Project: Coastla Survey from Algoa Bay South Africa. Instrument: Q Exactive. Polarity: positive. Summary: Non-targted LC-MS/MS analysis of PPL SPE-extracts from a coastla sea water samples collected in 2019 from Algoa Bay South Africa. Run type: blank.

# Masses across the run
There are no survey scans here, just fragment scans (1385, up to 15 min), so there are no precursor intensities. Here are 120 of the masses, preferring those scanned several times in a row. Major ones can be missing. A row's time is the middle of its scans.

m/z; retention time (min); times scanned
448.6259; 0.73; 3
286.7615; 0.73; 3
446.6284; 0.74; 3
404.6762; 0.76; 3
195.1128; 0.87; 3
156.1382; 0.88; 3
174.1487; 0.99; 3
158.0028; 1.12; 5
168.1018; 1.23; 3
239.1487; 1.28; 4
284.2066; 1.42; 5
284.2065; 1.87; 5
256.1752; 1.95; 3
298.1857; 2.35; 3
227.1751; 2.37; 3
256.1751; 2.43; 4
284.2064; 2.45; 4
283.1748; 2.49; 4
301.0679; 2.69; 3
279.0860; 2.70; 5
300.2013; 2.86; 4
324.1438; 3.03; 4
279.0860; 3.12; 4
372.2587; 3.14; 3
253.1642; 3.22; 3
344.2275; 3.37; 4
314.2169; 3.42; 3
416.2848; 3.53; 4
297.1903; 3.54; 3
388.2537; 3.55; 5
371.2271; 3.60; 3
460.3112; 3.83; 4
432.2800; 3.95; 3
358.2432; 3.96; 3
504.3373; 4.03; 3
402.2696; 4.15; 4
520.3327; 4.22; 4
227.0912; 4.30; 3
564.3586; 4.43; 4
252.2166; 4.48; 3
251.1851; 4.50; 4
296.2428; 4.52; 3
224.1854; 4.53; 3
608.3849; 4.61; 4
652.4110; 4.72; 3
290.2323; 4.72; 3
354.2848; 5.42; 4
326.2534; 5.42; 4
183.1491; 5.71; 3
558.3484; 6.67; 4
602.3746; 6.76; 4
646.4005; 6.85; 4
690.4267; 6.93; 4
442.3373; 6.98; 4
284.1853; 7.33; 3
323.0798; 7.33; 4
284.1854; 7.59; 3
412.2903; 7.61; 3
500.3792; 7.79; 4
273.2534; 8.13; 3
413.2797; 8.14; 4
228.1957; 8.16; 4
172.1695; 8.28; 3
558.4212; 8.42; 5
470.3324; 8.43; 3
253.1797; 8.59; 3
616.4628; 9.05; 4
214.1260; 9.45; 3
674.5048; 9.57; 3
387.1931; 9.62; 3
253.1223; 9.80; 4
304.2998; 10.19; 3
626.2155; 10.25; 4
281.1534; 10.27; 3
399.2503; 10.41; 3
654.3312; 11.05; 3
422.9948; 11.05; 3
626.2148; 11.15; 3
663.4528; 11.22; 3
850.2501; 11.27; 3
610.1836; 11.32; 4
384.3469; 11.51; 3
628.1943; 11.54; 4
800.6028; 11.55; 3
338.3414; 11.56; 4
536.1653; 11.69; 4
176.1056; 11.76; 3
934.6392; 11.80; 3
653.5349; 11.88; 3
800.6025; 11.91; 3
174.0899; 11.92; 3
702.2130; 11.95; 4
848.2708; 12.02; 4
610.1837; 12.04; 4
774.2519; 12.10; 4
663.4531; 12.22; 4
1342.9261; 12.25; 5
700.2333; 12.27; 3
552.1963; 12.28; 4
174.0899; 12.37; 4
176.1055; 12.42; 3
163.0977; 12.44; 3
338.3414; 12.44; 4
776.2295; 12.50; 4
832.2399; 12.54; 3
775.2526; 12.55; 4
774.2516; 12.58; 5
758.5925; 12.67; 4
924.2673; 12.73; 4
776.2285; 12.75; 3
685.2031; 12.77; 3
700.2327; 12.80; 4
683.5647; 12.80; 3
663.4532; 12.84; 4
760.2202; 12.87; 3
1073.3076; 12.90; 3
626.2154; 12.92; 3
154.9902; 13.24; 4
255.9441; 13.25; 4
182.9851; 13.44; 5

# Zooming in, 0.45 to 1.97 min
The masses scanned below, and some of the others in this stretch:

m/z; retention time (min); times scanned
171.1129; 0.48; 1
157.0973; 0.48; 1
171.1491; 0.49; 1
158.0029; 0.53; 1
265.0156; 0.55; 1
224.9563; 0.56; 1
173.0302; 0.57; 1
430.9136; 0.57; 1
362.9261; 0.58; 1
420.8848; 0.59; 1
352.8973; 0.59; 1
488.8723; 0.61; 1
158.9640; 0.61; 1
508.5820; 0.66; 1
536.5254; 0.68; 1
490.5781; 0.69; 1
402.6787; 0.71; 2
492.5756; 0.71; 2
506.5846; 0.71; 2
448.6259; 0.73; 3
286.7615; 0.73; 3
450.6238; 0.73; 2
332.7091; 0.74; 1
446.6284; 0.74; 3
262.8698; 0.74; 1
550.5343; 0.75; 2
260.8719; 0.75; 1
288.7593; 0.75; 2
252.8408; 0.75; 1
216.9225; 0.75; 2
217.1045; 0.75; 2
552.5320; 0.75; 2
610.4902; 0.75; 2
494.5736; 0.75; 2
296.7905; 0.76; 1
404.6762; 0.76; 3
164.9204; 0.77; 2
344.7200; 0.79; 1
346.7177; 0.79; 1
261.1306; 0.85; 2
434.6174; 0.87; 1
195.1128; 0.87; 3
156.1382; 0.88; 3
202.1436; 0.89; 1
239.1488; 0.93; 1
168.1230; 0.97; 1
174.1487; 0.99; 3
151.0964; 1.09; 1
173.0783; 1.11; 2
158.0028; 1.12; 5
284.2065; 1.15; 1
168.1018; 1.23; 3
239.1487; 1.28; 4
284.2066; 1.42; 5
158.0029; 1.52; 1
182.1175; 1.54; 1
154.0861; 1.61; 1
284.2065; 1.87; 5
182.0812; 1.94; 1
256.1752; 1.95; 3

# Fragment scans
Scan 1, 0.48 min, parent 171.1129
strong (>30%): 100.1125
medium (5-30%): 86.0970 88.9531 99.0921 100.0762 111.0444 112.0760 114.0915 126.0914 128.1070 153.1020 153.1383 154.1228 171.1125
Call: Ion formula C8H15N2O2+; adduct and structure open. Confidence 0.99.

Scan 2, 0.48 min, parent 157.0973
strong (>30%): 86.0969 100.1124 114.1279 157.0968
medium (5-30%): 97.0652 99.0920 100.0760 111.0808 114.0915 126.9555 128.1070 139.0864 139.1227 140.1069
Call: Likely formula C7H12N2O2 ([M+H]+, ion C7H13N2O2+).

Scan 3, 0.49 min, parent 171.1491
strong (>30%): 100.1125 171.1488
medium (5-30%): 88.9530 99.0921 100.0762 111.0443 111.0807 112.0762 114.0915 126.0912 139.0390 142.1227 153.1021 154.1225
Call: Likely formula C9H18N2O ([M+H]+, ion C9H19N2O+). Confidence 0.91.

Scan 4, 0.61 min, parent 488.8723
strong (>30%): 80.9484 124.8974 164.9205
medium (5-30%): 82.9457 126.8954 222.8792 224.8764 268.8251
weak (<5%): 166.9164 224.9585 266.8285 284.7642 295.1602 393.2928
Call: Likely inorganic or metal-containing ion. Confidence 0.65.

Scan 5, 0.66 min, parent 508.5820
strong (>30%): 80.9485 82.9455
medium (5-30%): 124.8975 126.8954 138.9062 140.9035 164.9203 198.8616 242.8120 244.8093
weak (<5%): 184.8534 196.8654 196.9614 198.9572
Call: Likely inorganic or metal-containing ion. Confidence 0.65.

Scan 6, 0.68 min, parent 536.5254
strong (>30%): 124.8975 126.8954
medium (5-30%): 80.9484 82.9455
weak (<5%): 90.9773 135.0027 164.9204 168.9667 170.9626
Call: Likely inorganic or metal-containing ion. Confidence 0.65.

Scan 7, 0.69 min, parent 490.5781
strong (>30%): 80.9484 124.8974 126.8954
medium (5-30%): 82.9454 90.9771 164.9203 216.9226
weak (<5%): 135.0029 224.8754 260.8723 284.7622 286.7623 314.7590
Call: Likely inorganic or metal-containing ion. Confidence 0.65.

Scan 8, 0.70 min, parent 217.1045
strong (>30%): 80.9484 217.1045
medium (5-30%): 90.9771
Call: Likely inorganic or metal-containing ion. This scan alone may not settle the call. Confidence 0.78.

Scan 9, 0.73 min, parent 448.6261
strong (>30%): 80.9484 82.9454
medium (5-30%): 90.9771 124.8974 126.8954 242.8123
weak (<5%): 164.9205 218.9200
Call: Likely inorganic or metal-containing ion. Confidence 0.80.

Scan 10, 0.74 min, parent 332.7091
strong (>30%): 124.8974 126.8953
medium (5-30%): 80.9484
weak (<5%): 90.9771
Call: Likely inorganic or metal-containing ion. Confidence 0.80.

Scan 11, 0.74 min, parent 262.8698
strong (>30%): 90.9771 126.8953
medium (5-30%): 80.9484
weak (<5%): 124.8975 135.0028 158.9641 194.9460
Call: Likely inorganic or metal-containing ion. Confidence 0.80.

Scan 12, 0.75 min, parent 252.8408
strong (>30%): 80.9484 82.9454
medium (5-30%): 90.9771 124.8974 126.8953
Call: Likely inorganic or metal-containing ion. Confidence 0.80.

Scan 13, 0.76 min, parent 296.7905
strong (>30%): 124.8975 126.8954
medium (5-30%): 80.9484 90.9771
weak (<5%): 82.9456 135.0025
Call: Likely inorganic or metal-containing ion. Confidence 0.80.

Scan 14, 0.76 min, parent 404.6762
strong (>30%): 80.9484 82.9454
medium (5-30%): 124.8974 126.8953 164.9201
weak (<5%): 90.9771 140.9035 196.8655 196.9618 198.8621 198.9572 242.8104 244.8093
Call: Likely inorganic or metal-containing ion. Confidence 0.80.

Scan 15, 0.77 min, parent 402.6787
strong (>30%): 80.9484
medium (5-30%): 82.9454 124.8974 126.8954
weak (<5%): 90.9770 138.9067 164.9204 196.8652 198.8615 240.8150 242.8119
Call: Likely inorganic or metal-containing ion. Confidence 0.80.

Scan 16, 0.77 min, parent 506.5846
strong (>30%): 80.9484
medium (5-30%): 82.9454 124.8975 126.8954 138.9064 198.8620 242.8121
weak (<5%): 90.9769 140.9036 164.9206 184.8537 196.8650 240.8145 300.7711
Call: Likely inorganic or metal-containing ion. Confidence 0.80.

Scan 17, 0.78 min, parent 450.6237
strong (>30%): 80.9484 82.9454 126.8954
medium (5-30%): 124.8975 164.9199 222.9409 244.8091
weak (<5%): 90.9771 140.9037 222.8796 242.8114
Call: Likely inorganic or metal-containing ion. Confidence 0.80.

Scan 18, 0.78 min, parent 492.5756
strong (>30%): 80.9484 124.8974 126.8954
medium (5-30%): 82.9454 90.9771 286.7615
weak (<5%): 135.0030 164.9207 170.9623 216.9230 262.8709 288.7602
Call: Likely inorganic or metal-containing ion. Confidence 0.80.

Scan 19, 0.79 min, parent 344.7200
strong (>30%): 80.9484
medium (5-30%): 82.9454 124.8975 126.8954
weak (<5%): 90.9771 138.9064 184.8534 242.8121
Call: Likely inorganic or metal-containing ion. Confidence 0.80.

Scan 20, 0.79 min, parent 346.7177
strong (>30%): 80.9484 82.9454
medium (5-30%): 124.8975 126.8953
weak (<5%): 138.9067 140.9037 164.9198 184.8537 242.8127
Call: Likely inorganic or metal-containing ion. Confidence 0.80.

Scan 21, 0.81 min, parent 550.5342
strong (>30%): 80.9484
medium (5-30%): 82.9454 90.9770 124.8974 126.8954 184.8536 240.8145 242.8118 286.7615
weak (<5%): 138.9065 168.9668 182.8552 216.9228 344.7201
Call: Likely inorganic or metal-containing ion. Confidence 0.80.

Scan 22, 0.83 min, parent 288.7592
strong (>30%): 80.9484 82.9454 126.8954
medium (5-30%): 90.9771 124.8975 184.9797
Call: Likely inorganic or metal-containing ion. Confidence 0.80.

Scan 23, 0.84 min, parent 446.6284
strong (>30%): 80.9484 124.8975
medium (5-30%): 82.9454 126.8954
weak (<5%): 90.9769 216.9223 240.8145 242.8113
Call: Likely inorganic or metal-containing ion. Confidence 0.80.

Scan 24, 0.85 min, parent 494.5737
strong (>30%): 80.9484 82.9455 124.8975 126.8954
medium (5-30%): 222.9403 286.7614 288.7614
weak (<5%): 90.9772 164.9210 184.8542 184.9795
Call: Likely inorganic or metal-containing ion. Confidence 0.80.

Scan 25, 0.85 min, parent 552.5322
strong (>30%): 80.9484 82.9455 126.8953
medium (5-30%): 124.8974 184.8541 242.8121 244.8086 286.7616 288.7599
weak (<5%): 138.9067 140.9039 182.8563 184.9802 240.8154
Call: Likely inorganic or metal-containing ion. Confidence 0.80.

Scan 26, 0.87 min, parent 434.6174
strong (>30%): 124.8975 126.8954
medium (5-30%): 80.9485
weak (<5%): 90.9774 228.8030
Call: Likely inorganic or metal-containing ion. Confidence 0.80.

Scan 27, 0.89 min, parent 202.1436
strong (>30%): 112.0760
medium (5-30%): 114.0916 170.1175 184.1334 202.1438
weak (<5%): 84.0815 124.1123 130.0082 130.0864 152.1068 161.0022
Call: Fragments: 184.1334 C10H18NO2+, 170.1175 C9H16NO2+, 130.0864 C6H12NO2+, 114.0916 C6H12NO+, 112.0760 C6H10NO+. Likely formula C10H19NO3 ([M+H]+, ion C10H20NO3+). Confidence 0.87.

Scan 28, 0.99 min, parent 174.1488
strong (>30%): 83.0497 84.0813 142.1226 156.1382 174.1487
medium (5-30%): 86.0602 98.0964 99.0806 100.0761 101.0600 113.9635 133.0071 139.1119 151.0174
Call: Assigned ions: 156.1382 C9H18NO+, 83.0497 C5H7O+. Ion formula C9H20NO2+; adduct and structure open. Confidence 1.00.

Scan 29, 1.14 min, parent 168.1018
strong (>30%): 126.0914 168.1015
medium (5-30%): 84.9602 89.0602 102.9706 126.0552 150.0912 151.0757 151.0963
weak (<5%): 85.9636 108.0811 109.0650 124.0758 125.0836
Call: Likely formula C9H13NO2 ([M+H]+, ion C9H14NO2+). Confidence 0.83.

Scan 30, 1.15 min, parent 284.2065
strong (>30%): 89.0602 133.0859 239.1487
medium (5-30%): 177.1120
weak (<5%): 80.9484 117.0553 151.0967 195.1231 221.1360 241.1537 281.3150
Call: Fragment formulas: 239.1487 C10H23O6+, 89.0602 C4H9O2+. [M+NH4]+ of C12H26O6; best candidate, uncertain: 3,6,9,12,15-Pentaoxaheptadecan-1-ol, CCOCCOCCOCCOCCOCCO. Confidence 0.54. Class: Organooxygen compounds.
Chance of each structure for C12H26O6 [M+NH4]+: 54% 3,6,9,12,15-Pentaoxaheptadecan-1-ol, CCOCCOCCOCCOCCOCCO; 46% not listed

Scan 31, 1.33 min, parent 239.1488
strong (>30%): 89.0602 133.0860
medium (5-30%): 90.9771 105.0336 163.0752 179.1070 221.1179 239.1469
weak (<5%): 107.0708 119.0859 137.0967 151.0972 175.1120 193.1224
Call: Assigned ions: 133.0860 C6H13O3+, 105.0336 C7H5O+, 89.0602 C4H9O2+. Ion formula C10H23O6+; adduct and structure open. Confidence 1.00. Class: Organooxygen compounds. May be an in-source fragment.

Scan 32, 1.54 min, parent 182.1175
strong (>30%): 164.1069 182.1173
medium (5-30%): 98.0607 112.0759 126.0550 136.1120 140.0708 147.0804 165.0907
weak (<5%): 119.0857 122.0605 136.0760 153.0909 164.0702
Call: Peaks explained: 165.0907 C10H13O2+, 164.1069 C10H14NO+, 147.0804 C10H11O+, 136.1120 C9H14N+, 126.0550 C6H8NO2+, 112.0759 C6H10NO+. Likely formula C10H15NO2 ([M+H]+, ion C10H16NO2+). Confidence 0.84.

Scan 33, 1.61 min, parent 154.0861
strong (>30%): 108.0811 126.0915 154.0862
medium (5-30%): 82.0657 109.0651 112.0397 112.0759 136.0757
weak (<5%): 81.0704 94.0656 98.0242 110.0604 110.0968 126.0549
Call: Peaks explained: 136.0757 C8H10NO+, 126.0915 C7H12NO+, 112.0759 C6H10NO+, 112.0397 C5H6NO2+, 109.0651 C7H9O+, 108.0811 C7H10N+. Ion formula C8H12NO2+; adduct and structure open. Confidence 1.00.

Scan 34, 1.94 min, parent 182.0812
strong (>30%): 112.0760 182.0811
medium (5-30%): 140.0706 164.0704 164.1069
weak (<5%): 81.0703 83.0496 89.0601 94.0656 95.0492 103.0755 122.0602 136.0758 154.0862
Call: Likely formula C9H11NO3 ([M+H]+, ion C9H12NO3+). Confidence 0.84.

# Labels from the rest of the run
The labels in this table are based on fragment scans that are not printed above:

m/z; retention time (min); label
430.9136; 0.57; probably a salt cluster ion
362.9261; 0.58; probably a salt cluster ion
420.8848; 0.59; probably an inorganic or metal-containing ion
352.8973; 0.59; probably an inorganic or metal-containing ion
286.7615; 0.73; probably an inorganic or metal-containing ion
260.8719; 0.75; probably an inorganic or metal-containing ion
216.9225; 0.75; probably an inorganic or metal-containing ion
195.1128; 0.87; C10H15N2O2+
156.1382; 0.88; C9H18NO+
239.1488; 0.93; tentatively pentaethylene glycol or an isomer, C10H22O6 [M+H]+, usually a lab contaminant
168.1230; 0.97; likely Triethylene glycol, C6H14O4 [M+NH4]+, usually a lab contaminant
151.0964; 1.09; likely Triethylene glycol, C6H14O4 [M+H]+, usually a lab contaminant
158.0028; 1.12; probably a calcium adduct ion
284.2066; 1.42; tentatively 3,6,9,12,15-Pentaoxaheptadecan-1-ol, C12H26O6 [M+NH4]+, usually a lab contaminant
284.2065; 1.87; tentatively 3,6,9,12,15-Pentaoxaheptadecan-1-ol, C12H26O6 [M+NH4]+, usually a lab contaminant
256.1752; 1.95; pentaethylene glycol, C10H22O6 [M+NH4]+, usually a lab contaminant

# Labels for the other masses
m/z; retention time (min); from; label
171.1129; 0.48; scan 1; C8H15N2O2+
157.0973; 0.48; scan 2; probably C7H12N2O2 [M+H]+
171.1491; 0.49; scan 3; probably C9H18N2O [M+H]+
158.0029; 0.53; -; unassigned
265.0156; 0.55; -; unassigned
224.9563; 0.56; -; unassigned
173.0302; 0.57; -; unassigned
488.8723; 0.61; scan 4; probably an inorganic or metal-containing ion
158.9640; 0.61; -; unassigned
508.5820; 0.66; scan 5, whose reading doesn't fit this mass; unassigned
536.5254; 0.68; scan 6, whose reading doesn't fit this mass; unassigned
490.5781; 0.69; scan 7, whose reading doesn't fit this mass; unassigned
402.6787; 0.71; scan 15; probably an inorganic or metal-containing ion
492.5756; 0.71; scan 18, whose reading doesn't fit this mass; unassigned
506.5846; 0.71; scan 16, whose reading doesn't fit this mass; unassigned
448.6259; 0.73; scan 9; probably an inorganic or metal-containing ion
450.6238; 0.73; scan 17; probably an inorganic or metal-containing ion
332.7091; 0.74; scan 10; probably an inorganic or metal-containing ion
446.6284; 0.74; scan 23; probably an inorganic or metal-containing ion
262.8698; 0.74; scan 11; probably an inorganic or metal-containing ion
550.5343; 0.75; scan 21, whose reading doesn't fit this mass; unassigned
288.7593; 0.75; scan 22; probably an inorganic or metal-containing ion
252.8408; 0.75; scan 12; probably an inorganic or metal-containing ion
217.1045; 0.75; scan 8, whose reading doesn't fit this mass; unassigned
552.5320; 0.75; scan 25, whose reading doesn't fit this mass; unassigned
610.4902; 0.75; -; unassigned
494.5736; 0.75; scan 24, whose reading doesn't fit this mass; unassigned
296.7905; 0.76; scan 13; probably an inorganic or metal-containing ion
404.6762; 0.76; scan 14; probably an inorganic or metal-containing ion
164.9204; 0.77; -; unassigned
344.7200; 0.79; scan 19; probably an inorganic or metal-containing ion
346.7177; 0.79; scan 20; probably an inorganic or metal-containing ion
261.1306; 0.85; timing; probably [M+Na]+ of the molecule that gives 239.1488 (tentatively pentaethylene glycol or an isomer), usually a lab contaminant
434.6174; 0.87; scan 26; probably an inorganic or metal-containing ion
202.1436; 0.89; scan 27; probably C10H19NO3 [M+H]+
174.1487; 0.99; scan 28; C9H20NO2+
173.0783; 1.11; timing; probably [M+Na]+ of the molecule that gives 151.0964 (likely Triethylene glycol), usually a lab contaminant
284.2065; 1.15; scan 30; tentatively 3,6,9,12,15-Pentaoxaheptadecan-1-ol, C12H26O6 [M+NH4]+, usually a lab contaminant
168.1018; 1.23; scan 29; probably C9H13NO2 [M+H]+
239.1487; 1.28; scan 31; C10H23O6+
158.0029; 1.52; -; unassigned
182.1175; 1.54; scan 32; probably C10H15NO2 [M+H]+
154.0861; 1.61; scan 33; C8H12NO2+
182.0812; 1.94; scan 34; probably C9H11NO3 [M+H]+

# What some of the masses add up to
- At 0.93 min, 2 masses probably come from one molecule, tentatively pentaethylene glycol or an isomer (C10H22O6), usually a lab contaminant: 239.1488 [M+H]+ and 261.1306 [M+Na]+.
- At 1.09 min, 2 masses probably come from one molecule, likely Triethylene glycol (C6H14O4), usually a lab contaminant: 151.0964 [M+H]+ and 173.0783 [M+Na]+.